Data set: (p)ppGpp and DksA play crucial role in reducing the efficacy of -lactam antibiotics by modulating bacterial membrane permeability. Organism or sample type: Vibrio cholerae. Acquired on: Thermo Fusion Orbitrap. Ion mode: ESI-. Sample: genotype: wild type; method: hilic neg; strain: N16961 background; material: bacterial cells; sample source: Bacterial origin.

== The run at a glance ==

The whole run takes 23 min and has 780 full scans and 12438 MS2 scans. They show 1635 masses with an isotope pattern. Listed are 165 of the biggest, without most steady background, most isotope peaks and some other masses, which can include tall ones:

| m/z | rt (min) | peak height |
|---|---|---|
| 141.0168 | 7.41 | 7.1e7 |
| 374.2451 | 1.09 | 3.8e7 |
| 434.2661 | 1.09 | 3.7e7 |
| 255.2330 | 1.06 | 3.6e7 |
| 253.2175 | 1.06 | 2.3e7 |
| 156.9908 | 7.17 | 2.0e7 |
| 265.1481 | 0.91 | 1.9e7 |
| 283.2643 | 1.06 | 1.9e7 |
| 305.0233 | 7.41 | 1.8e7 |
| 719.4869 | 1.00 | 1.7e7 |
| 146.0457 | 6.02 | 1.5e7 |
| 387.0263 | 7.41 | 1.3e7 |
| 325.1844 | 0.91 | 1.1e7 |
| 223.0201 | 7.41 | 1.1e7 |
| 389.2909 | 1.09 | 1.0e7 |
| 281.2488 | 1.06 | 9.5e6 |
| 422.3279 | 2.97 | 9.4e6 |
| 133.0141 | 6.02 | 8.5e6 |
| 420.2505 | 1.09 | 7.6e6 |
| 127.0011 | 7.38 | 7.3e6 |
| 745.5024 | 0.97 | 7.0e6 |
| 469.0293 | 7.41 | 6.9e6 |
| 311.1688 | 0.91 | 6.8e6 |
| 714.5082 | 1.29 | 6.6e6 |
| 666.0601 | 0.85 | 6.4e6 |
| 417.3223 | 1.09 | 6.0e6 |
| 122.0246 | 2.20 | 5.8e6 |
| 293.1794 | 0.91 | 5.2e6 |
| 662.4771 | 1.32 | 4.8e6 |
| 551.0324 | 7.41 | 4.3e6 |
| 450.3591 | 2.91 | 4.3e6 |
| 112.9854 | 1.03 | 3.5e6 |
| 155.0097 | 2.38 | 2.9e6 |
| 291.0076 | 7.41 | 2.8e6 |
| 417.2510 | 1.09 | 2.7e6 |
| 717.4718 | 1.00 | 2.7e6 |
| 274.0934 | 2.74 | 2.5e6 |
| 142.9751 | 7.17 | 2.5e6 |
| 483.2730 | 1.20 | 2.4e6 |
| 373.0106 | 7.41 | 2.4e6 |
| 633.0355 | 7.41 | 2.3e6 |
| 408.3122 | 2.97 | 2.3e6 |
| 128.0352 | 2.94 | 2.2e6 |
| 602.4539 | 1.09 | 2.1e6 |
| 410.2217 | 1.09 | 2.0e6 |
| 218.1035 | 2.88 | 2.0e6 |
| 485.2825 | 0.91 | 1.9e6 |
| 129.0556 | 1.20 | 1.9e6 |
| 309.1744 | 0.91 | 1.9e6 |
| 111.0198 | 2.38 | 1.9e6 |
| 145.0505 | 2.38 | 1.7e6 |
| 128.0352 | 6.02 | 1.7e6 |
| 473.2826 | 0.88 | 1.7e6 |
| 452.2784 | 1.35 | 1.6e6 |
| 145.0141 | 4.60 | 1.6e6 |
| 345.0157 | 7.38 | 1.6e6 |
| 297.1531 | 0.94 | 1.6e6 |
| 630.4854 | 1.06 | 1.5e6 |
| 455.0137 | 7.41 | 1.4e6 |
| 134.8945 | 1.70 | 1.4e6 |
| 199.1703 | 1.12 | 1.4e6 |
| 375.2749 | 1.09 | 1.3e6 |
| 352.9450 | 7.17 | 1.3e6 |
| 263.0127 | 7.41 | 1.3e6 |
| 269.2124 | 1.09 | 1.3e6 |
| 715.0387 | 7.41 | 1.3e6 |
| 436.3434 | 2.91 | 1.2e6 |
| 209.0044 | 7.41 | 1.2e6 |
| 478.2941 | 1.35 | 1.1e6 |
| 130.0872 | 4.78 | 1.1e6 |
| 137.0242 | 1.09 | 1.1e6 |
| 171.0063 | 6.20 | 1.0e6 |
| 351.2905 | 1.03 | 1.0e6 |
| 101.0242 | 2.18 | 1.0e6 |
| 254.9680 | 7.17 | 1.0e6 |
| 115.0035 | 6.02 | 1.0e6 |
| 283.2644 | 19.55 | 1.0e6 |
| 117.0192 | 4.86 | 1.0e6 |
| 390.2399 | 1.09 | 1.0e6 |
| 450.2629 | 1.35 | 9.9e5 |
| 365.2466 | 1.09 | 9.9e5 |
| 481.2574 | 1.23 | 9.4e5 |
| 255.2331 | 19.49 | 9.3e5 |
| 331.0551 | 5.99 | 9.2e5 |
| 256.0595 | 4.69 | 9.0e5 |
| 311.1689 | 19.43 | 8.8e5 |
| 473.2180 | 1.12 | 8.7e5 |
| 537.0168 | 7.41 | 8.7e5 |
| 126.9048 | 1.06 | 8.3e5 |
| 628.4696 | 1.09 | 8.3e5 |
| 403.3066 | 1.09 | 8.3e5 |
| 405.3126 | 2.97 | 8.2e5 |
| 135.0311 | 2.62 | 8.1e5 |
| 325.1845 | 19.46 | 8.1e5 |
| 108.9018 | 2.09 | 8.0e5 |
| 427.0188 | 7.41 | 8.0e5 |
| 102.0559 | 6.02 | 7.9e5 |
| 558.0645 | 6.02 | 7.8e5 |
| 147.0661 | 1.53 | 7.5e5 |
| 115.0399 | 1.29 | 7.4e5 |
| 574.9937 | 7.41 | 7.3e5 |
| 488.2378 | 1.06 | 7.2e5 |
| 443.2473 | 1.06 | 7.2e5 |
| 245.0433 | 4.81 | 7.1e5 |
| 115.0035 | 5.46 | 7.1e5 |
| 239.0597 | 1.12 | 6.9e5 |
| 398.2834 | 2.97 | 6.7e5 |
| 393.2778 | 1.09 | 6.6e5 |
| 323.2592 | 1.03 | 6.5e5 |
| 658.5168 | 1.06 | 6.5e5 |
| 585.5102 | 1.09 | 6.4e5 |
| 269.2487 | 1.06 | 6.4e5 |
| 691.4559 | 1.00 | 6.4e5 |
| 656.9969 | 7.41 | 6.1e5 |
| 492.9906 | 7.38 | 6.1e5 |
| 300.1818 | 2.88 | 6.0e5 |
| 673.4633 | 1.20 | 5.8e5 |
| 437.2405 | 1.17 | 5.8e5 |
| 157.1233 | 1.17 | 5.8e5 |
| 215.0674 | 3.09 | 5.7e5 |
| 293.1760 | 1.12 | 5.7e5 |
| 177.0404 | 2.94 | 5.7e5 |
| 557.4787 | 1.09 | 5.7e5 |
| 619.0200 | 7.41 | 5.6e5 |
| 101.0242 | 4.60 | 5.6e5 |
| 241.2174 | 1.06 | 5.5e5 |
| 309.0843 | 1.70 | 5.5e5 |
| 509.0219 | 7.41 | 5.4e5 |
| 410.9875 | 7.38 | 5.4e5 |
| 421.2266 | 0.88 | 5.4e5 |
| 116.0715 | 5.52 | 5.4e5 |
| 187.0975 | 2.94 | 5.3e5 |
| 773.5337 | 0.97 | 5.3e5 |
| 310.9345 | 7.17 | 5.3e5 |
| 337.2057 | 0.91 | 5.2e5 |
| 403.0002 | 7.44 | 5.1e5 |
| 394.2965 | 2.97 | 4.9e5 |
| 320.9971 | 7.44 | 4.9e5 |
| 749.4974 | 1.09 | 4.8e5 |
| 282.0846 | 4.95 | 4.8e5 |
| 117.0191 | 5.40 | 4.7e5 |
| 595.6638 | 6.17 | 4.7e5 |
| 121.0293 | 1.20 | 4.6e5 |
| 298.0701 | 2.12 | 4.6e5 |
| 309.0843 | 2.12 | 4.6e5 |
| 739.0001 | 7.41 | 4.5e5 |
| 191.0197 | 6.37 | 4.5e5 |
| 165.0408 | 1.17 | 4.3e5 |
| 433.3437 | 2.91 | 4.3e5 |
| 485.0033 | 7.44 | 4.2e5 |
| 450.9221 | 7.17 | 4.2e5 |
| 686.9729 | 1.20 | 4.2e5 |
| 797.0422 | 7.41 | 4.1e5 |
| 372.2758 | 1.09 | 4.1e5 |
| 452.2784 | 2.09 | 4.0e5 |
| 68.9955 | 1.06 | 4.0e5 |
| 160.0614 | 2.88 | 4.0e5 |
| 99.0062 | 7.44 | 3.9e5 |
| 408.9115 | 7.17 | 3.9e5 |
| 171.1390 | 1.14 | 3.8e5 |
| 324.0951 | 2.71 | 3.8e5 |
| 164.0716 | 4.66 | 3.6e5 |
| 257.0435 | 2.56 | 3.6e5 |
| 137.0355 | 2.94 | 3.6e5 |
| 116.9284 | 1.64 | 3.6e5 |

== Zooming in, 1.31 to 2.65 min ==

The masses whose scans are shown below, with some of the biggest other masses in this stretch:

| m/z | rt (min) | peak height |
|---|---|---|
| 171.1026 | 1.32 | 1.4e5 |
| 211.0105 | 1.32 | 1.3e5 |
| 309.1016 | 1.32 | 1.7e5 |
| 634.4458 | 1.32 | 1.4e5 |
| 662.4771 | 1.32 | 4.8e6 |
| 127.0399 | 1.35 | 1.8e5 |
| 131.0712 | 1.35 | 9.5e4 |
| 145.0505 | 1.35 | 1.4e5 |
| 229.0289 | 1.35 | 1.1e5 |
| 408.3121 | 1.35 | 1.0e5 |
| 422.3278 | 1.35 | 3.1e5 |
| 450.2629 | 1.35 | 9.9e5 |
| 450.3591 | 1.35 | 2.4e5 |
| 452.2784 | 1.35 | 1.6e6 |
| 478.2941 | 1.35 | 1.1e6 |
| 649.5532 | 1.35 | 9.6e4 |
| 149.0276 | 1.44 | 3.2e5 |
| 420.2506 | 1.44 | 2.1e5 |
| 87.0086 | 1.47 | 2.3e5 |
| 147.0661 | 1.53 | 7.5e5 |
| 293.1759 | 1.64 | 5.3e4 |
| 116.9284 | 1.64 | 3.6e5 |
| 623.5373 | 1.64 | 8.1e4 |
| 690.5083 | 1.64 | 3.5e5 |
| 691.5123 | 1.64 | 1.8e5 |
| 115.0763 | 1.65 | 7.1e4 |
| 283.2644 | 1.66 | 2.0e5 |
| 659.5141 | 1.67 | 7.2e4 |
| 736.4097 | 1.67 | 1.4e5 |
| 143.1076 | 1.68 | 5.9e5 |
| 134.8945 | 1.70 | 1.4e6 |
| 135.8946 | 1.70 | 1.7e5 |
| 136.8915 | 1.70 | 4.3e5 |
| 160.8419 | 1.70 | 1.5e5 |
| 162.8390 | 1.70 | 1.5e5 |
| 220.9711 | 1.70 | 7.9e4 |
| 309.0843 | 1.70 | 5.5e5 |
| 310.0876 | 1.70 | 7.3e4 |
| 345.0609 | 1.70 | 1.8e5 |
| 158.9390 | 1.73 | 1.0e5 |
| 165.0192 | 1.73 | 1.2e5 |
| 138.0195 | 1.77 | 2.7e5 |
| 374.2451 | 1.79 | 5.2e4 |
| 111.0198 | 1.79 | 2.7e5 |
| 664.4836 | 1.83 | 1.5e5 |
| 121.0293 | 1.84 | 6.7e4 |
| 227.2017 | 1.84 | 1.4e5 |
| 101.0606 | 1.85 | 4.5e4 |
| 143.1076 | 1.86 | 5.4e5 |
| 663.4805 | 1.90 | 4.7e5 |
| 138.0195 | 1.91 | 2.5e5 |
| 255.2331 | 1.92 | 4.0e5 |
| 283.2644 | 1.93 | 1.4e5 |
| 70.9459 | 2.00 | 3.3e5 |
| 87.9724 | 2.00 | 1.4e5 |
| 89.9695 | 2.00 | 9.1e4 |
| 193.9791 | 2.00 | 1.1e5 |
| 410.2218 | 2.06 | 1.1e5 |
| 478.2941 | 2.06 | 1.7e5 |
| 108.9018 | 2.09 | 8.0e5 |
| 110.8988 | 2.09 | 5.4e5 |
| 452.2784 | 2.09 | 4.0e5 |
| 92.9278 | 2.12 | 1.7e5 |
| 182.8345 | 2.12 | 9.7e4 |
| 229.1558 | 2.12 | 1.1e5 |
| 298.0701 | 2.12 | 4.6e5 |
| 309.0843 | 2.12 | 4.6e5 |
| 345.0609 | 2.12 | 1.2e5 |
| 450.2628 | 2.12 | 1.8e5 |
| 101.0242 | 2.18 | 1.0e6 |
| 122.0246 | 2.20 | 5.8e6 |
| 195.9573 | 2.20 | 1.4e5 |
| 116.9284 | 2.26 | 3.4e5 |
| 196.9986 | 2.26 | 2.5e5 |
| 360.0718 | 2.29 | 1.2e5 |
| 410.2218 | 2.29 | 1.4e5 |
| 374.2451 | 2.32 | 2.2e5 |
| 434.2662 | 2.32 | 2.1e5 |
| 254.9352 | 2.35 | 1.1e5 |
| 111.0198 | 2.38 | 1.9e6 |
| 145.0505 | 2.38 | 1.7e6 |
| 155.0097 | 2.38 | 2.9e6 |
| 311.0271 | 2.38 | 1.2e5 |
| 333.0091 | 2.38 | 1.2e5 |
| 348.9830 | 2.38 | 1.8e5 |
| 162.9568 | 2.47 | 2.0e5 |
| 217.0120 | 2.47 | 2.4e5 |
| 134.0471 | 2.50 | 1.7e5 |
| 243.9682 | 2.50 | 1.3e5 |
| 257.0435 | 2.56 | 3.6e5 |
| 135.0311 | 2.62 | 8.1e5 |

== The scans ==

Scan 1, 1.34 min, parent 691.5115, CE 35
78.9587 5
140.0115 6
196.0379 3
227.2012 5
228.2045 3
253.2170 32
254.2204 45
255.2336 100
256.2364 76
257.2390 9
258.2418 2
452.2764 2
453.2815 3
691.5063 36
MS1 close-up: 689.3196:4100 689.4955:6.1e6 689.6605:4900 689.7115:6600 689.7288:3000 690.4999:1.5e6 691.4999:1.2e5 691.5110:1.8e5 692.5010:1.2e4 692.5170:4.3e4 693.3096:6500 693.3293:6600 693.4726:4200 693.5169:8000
Composition C37H73NO8P-; not identified further. What was isolated is the M+1 isotope of that ion.

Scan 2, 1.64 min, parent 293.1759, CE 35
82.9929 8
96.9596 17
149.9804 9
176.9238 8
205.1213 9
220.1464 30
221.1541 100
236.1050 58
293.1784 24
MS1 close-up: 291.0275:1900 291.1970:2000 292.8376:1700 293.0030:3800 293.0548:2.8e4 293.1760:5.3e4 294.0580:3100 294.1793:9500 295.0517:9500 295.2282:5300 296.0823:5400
Candidate ion formulas, none certain: C17H25O4- 0.83. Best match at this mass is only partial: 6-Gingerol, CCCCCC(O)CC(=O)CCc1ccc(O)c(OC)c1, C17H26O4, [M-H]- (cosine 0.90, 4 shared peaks).

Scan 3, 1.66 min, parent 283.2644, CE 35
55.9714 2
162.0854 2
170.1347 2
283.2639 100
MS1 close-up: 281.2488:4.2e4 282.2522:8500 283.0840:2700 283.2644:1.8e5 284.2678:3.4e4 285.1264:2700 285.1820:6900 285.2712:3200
Tentative composition C18H35O2-.

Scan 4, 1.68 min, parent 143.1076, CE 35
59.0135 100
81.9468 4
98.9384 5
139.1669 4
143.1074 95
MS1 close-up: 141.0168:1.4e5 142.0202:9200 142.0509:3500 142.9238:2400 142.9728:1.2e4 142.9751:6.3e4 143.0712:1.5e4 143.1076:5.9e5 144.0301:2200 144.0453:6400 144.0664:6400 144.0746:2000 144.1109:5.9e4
Ion C8H15O2-, likely [M-H]- of C8H16O2; structure open.
Structure candidates for C8H16O2 [M-H]-, most likely first:
- Hexyl acetate, CCCCCCOC(C)=O 0.25
- none of these 0.75
Peak formulas, by exact mass:
- m/z 143.1074 C8H15O2- (precursor)
- m/z 59.0135 C2H3O2-

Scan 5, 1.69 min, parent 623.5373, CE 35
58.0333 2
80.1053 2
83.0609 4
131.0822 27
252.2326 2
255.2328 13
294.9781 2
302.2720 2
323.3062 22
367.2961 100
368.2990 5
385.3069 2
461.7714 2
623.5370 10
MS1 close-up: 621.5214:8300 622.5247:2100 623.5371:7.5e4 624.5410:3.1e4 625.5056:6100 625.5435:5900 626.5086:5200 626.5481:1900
Composition C37H71N2O5-; not identified further. Likely class: Carboxylic acids and derivatives.
Peak formulas, by exact mass:
- m/z 623.5370 C37H71N2O5- (precursor)
- m/z 367.2961 C21H39N2O3-
- m/z 323.3062 C20H39N2O-
- m/z 255.2328 C16H31O2-
- m/z 131.0822 C5H11N2O2-
- m/z 83.0609 C4H7N2-

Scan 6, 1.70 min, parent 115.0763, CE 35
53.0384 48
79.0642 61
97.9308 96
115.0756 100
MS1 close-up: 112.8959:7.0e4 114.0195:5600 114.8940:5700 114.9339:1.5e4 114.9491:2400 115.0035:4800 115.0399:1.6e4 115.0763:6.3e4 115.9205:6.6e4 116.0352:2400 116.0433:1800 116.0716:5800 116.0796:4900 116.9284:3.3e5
Tentative composition C6H11O2-. A better scan would help confirm this.

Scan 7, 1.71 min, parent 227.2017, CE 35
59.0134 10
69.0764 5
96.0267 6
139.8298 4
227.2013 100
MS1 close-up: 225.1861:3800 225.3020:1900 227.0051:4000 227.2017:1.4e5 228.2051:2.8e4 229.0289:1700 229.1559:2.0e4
Composition C14H27O2-; not identified further. Possibly formed in the source.

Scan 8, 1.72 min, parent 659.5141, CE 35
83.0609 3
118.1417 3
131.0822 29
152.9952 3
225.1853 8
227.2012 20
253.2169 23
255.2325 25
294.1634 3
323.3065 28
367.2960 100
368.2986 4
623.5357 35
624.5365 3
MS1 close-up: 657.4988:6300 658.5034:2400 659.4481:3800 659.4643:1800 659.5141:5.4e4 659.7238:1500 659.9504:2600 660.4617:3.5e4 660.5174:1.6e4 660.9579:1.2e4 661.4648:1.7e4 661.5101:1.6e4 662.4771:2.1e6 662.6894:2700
Ion C37H72ClN2O5-, likely [M+Cl]- of C37H72N2O5; structure open. Likely class: Carboxylic acids and derivatives. Another ion of the same compound would help confirm this.
Peak formulas, by exact mass:
- m/z 623.5357 C37H71N2O5-
- m/z 367.2960 C21H39N2O3-
- m/z 323.3065 C20H39N2O-
- m/z 255.2325 C16H31O2-
- m/z 253.2169 C16H29O2-
- m/z 227.2012 C14H27O2-
- m/z 225.1853 C14H25O2-
- m/z 131.0822 C5H11N2O2-

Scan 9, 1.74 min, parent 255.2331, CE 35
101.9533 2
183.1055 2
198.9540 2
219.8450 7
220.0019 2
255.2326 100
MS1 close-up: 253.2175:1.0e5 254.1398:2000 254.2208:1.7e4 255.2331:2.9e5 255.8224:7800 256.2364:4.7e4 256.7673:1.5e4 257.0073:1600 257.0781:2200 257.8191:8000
Tentative composition C16H31O2-. A better scan would help confirm this.

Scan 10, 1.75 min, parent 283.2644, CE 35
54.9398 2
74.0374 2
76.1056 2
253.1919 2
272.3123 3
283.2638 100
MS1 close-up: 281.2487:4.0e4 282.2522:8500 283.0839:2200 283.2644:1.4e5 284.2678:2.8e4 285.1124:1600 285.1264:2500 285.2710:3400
Tentative composition C18H35O2-. A better scan would help confirm this.

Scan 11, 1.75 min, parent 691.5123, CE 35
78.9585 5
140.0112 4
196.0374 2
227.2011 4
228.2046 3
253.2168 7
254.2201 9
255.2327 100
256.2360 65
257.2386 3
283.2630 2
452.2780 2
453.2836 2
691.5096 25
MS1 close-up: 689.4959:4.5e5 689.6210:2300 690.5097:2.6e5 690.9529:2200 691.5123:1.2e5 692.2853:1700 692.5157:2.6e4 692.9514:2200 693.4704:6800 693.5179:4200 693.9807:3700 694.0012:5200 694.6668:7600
Probably PE 32:0, C37H74NO8P, as [M-H]-. What was isolated is the M+1 isotope of that ion.

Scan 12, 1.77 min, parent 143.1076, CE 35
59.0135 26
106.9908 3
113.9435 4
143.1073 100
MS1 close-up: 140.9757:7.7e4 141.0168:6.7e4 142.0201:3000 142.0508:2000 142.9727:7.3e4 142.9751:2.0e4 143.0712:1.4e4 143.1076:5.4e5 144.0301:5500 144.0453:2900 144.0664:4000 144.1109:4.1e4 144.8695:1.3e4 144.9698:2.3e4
Ion C8H15O2-, likely [M-H]- of C8H16O2; structure open.
Structure candidates for C8H16O2 [M-H]-, most likely first:
- Hexyl acetate, CCCCCCOC(C)=O 0.25
- none of these 0.75
Peak formulas, by exact mass:
- m/z 143.1073 C8H15O2- (precursor)
- m/z 59.0135 C2H3O2-

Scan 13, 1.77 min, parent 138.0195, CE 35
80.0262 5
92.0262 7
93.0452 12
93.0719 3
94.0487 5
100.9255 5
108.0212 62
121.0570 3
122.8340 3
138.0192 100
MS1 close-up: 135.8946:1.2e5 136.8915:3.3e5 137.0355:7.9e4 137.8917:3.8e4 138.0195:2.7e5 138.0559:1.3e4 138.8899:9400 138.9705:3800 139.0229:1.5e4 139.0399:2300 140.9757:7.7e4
Ion C6H4NO3-, likely [M-H]- of C6H5NO3; structure open.

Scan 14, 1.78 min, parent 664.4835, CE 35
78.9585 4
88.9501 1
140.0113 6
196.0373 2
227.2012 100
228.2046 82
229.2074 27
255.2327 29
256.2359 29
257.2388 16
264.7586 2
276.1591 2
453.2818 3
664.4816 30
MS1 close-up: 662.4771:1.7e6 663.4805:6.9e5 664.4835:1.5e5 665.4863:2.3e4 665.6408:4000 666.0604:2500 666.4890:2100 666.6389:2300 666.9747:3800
Composition C35H69NO8P-; not identified further. What was isolated is the M+2 isotope of that ion.

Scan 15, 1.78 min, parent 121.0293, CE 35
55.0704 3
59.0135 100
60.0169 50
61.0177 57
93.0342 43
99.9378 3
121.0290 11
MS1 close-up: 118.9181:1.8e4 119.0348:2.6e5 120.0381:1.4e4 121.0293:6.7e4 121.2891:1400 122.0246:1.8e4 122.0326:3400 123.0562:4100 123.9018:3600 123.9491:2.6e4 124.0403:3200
Ion C7H5O2-, likely [M-H]- of C7H6O2; structure open.

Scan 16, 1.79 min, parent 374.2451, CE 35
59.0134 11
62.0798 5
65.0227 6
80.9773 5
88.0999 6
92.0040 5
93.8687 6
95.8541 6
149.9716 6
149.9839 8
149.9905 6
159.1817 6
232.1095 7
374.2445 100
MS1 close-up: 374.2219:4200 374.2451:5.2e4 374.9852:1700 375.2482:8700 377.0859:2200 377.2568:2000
Tentative composition C21H32N3O3-. Another ion of the same compound would help confirm this.

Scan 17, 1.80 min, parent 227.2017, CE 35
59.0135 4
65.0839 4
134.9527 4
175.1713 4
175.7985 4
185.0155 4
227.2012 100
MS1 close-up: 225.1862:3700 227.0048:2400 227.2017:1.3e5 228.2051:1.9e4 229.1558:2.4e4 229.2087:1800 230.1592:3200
Composition C14H27O2-; not identified further. Possibly formed in the source.

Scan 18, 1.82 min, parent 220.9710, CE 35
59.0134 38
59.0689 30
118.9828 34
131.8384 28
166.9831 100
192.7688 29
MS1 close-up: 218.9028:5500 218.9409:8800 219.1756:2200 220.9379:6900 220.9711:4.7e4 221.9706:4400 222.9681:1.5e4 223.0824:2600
Reads as inorganic or metal-containing ion.

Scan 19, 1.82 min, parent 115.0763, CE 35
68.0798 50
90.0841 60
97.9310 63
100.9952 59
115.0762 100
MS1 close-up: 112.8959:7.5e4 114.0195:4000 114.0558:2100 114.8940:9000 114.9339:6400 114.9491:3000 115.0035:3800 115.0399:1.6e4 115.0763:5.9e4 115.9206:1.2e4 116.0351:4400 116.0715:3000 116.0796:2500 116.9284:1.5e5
Tentative composition C6H11O2-. A better scan would help confirm this. Some main peaks are unassigned, so the spectrum may be mixed.

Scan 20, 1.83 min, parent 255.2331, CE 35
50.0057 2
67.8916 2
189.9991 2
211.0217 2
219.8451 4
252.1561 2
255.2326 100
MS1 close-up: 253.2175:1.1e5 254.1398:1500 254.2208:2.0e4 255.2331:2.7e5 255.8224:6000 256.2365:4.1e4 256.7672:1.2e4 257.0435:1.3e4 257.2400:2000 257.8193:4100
Tentative composition C16H31O2-. Possibly formed in the source.

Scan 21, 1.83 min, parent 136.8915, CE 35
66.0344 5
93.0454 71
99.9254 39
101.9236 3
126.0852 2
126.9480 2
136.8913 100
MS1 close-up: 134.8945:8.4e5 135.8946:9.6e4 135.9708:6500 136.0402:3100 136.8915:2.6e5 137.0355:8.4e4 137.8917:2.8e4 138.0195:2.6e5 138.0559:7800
No confident match or formula.

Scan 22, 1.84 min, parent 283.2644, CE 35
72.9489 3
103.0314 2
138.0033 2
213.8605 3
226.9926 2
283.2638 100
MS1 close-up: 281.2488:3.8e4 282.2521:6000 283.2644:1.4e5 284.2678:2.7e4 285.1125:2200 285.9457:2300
Tentative composition C18H35O2-.

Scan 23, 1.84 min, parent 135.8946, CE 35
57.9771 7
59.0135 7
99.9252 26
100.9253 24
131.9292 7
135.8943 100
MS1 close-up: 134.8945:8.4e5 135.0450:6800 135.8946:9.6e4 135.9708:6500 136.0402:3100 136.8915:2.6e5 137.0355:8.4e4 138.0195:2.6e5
Reads as inorganic or metal-containing ion.

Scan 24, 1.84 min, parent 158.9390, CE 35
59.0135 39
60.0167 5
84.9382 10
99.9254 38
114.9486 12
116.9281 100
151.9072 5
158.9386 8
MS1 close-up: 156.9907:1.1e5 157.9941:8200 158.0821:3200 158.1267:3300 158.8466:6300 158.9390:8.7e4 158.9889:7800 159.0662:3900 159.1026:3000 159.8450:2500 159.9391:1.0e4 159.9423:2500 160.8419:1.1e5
Reads as inorganic or metal-containing ion.

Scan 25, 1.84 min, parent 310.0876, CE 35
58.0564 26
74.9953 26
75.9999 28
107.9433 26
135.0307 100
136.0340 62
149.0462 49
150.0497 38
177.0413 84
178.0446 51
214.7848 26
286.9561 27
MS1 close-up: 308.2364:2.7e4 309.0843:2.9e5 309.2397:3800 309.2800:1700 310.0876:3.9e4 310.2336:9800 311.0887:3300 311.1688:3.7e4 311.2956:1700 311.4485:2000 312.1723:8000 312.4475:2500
Composition C12H13N4O6-; not identified further. What was isolated is the M+1 isotope of that ion.

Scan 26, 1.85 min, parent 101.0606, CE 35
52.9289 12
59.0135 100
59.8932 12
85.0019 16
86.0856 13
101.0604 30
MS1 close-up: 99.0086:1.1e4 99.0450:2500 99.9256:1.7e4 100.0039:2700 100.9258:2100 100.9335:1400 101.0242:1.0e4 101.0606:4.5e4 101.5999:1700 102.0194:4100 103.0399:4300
Ion C5H9O2-, likely [M-H]- of C5H10O2; structure open. A better scan would help confirm this.
Peak formulas, by exact mass:
- m/z 101.0604 C5H9O2- (precursor)
- m/z 59.0135 C2H3O2-

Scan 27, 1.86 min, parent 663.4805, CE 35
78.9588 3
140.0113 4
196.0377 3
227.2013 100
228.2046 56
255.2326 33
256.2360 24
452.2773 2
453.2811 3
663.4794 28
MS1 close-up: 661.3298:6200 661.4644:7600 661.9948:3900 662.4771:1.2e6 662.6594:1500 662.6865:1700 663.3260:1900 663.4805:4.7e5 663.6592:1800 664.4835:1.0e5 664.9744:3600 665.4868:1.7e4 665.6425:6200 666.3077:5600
[M-H]- of PE 30:0, C35H70NO8P. What was isolated is the M+1 isotope of that ion.

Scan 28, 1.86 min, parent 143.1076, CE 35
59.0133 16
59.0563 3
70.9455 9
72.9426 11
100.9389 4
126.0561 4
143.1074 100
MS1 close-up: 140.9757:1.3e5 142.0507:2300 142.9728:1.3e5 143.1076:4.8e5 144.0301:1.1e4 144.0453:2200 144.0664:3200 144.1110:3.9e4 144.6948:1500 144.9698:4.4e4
Tentative composition C8H15O2-.

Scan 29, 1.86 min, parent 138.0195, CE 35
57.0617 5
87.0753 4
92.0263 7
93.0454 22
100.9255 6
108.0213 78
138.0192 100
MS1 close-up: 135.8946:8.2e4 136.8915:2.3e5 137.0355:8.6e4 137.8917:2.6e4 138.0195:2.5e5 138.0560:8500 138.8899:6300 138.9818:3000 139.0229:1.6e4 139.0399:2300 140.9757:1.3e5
Tentatively 4-Nitrophenol, O=[N+]([O-])c1ccc(O)cc1 (C6H5NO3, [M-H]-).

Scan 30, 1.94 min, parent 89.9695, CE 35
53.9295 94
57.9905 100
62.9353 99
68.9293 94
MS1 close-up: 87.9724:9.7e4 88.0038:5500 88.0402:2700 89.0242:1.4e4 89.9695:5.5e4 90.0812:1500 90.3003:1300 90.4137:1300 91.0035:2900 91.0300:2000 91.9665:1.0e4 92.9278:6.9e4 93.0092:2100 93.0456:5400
Reads as inorganic or metal-containing ion.

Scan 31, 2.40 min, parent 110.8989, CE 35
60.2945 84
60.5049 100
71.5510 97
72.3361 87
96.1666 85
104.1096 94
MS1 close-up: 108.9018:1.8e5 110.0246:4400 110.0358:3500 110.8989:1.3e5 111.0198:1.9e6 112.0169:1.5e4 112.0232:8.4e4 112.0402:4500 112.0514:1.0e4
Reads as inorganic or metal-containing ion. A better scan would help confirm this. The spectrum may be mixed.

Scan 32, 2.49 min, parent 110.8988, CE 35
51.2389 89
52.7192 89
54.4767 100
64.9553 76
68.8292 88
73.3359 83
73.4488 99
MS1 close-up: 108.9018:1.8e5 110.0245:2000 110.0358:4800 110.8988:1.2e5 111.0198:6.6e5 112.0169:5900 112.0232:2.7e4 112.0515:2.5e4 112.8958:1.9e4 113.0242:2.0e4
Reads as inorganic or metal-containing ion. A better scan would help confirm this. The spectrum may be mixed.

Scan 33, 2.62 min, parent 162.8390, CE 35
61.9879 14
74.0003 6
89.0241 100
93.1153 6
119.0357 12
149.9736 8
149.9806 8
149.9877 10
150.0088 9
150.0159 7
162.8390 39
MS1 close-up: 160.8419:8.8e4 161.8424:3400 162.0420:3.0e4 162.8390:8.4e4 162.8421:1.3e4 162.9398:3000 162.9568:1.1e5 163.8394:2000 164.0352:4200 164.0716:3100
Unassigned. The spectrum may be mixed.

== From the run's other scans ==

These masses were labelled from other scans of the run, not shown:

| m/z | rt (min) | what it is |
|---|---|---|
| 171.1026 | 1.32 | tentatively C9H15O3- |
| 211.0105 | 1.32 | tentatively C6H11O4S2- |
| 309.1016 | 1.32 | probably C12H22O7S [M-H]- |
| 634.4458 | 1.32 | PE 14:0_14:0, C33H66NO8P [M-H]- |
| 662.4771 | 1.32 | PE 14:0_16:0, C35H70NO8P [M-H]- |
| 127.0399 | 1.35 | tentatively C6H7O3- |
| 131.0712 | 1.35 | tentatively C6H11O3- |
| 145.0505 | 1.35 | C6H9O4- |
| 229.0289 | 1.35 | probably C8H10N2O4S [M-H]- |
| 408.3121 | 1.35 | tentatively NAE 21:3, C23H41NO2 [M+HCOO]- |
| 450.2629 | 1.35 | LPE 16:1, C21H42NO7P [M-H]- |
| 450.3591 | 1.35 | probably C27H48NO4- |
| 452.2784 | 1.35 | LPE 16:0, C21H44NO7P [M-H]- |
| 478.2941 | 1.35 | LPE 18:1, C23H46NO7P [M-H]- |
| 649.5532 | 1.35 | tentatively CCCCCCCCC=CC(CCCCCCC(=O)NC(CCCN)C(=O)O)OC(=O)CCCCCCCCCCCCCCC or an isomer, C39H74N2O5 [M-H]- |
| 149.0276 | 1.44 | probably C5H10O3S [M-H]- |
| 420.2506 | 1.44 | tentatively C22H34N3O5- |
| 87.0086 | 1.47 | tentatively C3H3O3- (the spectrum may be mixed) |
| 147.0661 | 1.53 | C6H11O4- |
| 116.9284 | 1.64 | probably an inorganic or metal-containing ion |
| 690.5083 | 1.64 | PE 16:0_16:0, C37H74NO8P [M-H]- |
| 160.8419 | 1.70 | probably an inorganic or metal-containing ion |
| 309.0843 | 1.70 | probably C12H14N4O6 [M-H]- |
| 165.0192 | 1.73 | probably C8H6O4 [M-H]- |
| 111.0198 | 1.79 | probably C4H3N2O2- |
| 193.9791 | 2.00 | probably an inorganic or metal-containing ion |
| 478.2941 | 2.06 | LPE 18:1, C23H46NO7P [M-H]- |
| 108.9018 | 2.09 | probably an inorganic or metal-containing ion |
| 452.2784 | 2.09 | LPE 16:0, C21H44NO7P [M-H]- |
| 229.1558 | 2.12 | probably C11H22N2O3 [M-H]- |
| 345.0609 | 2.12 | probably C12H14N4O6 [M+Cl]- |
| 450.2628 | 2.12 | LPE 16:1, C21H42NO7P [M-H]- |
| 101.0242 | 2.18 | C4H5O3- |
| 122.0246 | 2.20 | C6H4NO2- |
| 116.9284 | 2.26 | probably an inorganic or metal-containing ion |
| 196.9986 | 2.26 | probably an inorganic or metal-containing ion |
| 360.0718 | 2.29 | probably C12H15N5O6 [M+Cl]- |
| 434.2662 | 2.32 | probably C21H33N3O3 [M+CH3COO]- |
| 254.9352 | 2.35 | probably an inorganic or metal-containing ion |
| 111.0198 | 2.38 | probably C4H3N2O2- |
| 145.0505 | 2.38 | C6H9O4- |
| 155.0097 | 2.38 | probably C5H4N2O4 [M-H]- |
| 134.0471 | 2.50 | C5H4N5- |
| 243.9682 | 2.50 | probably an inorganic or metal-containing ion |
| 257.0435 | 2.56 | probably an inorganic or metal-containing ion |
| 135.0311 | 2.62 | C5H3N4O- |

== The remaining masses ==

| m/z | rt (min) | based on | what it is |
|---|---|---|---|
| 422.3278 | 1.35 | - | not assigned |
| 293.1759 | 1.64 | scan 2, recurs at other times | not assigned (perhaps background, or a peak's tail) |
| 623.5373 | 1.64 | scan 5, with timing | probably [M-H]- of the molecule that gives 659.5141 (C37H72N2O5) |
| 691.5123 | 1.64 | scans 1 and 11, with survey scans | probably an isotope peak of 690.5083 |
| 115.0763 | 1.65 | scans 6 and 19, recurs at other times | tentatively C6H11O2- (perhaps background, or a peak's tail) |
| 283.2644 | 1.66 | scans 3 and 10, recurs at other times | tentatively C18H35O2- (perhaps background, or a peak's tail) |
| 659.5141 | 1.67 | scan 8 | probably C37H72N2O5 [M+Cl]- |
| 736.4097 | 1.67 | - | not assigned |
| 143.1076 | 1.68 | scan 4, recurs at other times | probably C8H16O2 [M-H]- (perhaps background, or a peak's tail) |
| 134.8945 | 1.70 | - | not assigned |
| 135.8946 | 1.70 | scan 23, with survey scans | probably an isotope peak of 134.8945 |
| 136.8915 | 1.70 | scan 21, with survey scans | probably an isotope peak of 134.8945 |
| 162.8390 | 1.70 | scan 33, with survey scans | probably an isotope peak of 160.8419 |
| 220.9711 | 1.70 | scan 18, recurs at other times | probably an inorganic or metal-containing ion (perhaps background, or a peak's tail) |
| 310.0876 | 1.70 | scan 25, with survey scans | probably an isotope peak of 309.0843 |
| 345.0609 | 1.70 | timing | probably [M+Cl]- of the molecule that gives 309.0843 (C12H14N4O6) |
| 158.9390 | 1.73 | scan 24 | probably an inorganic or metal-containing ion |
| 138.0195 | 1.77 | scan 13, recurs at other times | probably C6H5NO3 [M-H]- (perhaps background, or a peak's tail) |
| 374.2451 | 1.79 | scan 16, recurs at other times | tentatively C21H32N3O3- (perhaps background, or a peak's tail) |
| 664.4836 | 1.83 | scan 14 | perhaps an isotope peak of C35H69NO8P- |
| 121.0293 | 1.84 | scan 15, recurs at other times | probably C7H6O2 [M-H]- (perhaps background, or a peak's tail) |
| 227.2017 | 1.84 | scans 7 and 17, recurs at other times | probably C14H27O2- (perhaps background, or a peak's tail) |
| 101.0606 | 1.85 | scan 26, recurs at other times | probably C5H10O2 [M-H]- (perhaps background, or a peak's tail) |
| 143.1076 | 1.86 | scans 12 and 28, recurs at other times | probably C8H16O2 [M-H]- (perhaps background, or a peak's tail) |
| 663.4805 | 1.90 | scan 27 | perhaps an isotope peak of C35H69NO8P- |
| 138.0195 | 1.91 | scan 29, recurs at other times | tentatively 4-Nitrophenol, C6H5NO3 [M-H]-, usually a lab contaminant (perhaps background, or a peak's tail) |
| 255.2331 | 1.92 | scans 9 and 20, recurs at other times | tentatively C16H31O2- (perhaps background, or a peak's tail) |
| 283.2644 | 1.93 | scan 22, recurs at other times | tentatively C18H35O2- (perhaps background, or a peak's tail) |
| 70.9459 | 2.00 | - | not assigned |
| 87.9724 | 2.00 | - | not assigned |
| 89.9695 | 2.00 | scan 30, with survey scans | probably an isotope peak of 87.9724 |
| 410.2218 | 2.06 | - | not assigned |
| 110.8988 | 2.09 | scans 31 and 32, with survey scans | probably an isotope peak of 108.9018 |
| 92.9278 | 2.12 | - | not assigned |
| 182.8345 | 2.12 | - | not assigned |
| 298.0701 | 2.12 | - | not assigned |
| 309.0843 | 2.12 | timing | probably [M-H]- of the molecule that gives 345.0609 (C12H14N4O6) |
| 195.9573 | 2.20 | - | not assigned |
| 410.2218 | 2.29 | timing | probably [M+Cl]- of the molecule that gives 434.2662 (C21H33N3O3) |
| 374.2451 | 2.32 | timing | probably [M-H]- of the molecule that gives 434.2662 (C21H33N3O3) |
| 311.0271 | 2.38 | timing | probably [2M-H]- of the molecule that gives 155.0097 (C5H4N2O4) |
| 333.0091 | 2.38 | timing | probably [2M+Na-2H]- of the molecule that gives 155.0097 (C5H4N2O4) |
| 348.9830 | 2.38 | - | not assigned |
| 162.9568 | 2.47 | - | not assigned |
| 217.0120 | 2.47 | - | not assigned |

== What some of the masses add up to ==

- At 1.67 min, 2 masses probably come from one molecule, C37H72N2O5: 659.5141 [M+Cl]- and 623.5373 [M-H]-.
- At 1.70 min, 2 masses probably come from one molecule, C12H14N4O6: 309.0843 [M-H]- and 345.0609 [M+Cl]-.
- At 2.12 min, 2 masses probably come from one molecule, C12H14N4O6: 345.0609 [M+Cl]- and 309.0843 [M-H]-.
- At 2.32 min, 3 masses probably come from one molecule, C21H33N3O3: 434.2662 [M+CH3COO]-, 374.2451 [M-H]- and 410.2218 [M+Cl]-.
- At 2.38 min, 3 masses probably come from one molecule, C5H4N2O4: 155.0097 [M-H]-, 311.0271 [2M-H]- and 333.0091 [2M+Na-2H]-.